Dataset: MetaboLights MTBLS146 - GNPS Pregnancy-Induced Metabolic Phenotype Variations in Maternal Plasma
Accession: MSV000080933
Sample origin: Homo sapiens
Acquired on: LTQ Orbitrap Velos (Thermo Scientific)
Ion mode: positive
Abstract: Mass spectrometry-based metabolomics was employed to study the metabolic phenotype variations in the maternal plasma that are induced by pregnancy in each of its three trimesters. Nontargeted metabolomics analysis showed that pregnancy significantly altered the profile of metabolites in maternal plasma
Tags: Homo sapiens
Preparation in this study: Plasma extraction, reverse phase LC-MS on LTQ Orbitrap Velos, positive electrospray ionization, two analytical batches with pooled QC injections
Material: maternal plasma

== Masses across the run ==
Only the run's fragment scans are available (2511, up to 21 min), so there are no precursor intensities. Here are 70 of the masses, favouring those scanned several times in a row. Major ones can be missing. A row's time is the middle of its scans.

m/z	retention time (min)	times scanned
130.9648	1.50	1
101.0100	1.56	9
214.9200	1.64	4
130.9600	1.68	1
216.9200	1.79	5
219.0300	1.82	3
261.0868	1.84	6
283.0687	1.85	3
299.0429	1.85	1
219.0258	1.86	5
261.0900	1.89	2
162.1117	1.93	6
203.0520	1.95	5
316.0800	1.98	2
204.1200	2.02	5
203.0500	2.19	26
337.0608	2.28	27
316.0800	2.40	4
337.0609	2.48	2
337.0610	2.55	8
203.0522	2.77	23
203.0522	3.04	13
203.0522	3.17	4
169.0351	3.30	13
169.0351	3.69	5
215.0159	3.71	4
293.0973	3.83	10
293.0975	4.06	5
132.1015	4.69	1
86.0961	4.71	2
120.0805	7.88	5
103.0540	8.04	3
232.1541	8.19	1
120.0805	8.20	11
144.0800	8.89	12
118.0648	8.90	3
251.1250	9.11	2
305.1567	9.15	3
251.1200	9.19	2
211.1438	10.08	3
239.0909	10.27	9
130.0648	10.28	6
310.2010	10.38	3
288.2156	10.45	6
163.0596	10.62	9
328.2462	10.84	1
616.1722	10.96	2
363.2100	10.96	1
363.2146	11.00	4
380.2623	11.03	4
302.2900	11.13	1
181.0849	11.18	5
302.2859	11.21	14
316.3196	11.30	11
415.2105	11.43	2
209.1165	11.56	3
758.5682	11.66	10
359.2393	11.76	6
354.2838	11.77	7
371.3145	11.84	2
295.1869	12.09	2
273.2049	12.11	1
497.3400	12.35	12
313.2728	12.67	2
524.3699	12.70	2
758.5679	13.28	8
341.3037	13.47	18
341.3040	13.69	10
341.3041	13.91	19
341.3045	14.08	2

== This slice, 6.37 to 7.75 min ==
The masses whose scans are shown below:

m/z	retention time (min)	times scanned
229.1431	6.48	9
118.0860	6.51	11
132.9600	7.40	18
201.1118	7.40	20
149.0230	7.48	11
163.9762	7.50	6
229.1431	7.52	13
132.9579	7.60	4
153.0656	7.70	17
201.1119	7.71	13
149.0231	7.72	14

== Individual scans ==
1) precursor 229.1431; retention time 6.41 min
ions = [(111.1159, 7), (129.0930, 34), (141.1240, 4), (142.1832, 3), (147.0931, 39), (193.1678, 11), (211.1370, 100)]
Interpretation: Ion formula probably C12H21O4+. Much of the strong signal is not assigned to this ion.

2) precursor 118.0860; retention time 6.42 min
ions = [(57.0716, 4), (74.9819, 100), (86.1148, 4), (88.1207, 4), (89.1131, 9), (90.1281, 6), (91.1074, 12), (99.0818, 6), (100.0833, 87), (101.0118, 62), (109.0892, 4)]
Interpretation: Ion formula probably C5H12NO2+. Much of the strong signal is not assigned to this ion.

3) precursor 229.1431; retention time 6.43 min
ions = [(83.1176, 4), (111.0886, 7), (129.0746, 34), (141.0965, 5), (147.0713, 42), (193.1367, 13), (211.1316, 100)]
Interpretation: Ion formula probably C12H21O4+. A better scan would help confirm this. Estimated probability 0.85.
Fragment ions:
211.1316 C12H19O3+ loss of H2O

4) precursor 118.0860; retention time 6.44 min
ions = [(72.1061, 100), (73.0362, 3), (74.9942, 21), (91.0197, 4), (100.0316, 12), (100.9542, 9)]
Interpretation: Ion formula probably C5H12NO2+. Much of the strong signal is not assigned to this ion.

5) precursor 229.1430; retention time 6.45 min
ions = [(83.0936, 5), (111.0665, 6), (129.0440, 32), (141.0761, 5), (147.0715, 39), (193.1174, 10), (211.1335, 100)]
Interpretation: Ion formula probably C12H21O4+. A better scan would help confirm this. Estimated probability 0.75.
Fragment ions:
211.1335 C12H19O3+ loss of H2O

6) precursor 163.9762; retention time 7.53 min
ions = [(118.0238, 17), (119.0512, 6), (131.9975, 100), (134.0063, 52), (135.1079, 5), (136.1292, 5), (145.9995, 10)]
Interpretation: Likely inorganic or metal-containing ion. A better scan would help confirm this. Estimated probability 0.73.

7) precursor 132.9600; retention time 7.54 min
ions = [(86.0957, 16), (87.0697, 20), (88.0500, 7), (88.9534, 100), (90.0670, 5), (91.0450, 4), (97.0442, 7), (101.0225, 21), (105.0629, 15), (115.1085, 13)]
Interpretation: Likely inorganic or metal-containing ion. A better scan would help confirm this. Estimated probability 0.78.

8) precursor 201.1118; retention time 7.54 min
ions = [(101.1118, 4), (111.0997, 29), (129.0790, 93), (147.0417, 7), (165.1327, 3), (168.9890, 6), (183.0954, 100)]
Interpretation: Ion formula probably C10H17O4+. A better scan would help confirm this. Much of the strong signal is not assigned to this ion.

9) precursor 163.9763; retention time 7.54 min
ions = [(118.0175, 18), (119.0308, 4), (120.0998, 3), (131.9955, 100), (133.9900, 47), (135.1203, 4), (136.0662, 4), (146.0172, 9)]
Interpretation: Likely inorganic or metal-containing ion. A better scan would help confirm this. Estimated probability 0.76.

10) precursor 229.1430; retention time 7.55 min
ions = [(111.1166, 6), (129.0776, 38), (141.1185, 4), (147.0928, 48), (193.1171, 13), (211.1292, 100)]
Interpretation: Ion formula probably C12H21O4+. A better scan would help confirm this.

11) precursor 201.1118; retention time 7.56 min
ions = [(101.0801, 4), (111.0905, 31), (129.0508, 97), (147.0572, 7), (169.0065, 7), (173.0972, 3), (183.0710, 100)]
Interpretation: Ion formula probably C10H17O4+. A better scan would help confirm this. Much of the strong signal is not assigned to this ion.

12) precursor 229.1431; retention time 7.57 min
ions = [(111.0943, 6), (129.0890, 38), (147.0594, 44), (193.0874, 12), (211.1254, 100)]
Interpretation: Ion formula probably C12H21O4+. A better scan would help confirm this. Much of the strong signal is not assigned to this ion.

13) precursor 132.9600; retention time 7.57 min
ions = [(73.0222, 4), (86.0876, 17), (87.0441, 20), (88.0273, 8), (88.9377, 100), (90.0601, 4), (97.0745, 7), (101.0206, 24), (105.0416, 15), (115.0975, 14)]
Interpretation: Likely inorganic or metal-containing ion. A better scan would help confirm this. Estimated probability 0.78.

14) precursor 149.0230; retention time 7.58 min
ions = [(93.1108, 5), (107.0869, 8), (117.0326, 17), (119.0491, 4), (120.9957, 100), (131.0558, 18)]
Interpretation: Ion formula probably C8H5O3+. A better scan would help confirm this. Much of the strong signal is not assigned to this ion.

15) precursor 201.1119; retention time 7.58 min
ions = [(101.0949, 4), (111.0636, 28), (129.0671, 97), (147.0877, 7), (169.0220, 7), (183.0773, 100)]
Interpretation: Ion formula probably C10H17O4+. A better scan would help confirm this. Much of the strong signal is not assigned to this ion.

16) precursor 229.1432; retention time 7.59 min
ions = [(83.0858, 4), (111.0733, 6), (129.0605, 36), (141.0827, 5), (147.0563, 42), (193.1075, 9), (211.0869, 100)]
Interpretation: The ion is C12H21O4+. A better scan would help confirm this. Much of the strong signal is not assigned to this ion.

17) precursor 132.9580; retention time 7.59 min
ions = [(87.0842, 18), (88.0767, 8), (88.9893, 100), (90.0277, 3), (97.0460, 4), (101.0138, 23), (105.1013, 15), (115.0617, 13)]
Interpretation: Likely inorganic or metal-containing ion. A better scan would help confirm this. Estimated probability 0.67.

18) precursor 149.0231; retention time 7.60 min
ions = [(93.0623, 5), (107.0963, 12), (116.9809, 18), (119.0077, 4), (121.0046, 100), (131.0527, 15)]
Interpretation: Ion formula probably C8H5O3+. A better scan would help confirm this. Much of the strong signal is not assigned to this ion.

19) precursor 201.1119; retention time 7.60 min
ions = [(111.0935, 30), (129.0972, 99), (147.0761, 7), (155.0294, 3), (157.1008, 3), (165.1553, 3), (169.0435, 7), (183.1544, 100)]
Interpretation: Ion formula probably C10H17O4+. A better scan would help confirm this. Much of the strong signal is not assigned to this ion.

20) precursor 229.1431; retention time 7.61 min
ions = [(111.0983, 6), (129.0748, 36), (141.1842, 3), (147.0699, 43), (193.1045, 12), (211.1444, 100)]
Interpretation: Ion formula probably C12H21O4+. A better scan would help confirm this. Much of the strong signal is not assigned to this ion.

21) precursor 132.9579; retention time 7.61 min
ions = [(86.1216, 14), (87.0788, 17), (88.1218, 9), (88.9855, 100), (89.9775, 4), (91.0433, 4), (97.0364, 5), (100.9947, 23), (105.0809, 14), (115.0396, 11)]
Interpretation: Likely inorganic or metal-containing ion. A better scan would help confirm this. Estimated probability 0.70.

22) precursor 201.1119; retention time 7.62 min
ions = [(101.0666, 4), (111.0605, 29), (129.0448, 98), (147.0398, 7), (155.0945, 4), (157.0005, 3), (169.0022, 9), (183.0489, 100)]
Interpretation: Ion formula probably C10H17O4+. A better scan would help confirm this. Much of the strong signal is not assigned to this ion.

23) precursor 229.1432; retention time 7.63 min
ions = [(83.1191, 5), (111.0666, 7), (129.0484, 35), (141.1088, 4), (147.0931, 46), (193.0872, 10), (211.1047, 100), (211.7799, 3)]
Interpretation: Ion formula probably C12H21O4+. A better scan would help confirm this. Much of the strong signal is not assigned to this ion.

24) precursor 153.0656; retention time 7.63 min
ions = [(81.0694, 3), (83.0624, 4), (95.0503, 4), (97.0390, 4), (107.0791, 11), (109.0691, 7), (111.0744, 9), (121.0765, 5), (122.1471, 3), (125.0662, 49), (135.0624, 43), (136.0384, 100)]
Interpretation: Tentatively N1-Methyl-4-pyridone-3-carboxamide, Cn1ccc(=O)c(C(N)=O)c1 or a related isomer (C7H8N2O2, [M+H]+). Much of the strong signal is not assigned to this ion.

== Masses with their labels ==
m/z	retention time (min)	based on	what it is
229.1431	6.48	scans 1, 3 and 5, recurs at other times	tentatively C12H21O4+ (the spectrum may be mixed) (perhaps background, or a peak's tail)
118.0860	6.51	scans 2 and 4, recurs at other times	tentatively C5H12NO2+ (the spectrum may be mixed) (perhaps background, or a peak's tail)
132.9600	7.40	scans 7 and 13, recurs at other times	probably an inorganic or metal-containing ion (perhaps background, or a peak's tail)
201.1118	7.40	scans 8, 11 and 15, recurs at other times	tentatively C10H17O4+ (the spectrum may be mixed) (perhaps background, or a peak's tail)
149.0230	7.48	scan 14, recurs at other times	tentatively C8H5O3+ (the spectrum may be mixed) (perhaps background, or a peak's tail)
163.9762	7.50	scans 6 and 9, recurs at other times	probably an inorganic or metal-containing ion (perhaps background, or a peak's tail)
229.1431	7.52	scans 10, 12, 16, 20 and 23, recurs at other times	tentatively C12H21O4+ (perhaps background, or a peak's tail)
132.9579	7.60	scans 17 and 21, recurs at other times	probably an inorganic or metal-containing ion (perhaps background, or a peak's tail)
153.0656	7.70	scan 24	tentatively N1-Methyl-4-pyridone-3-carboxamide or an isomer, C7H8N2O2 [M+H]+ (the spectrum may be mixed)
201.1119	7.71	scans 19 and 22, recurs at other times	tentatively C10H17O4+ (the spectrum may be mixed) (perhaps background, or a peak's tail)
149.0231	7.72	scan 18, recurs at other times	tentatively C8H5O3+ (the spectrum may be mixed) (perhaps background, or a peak's tail)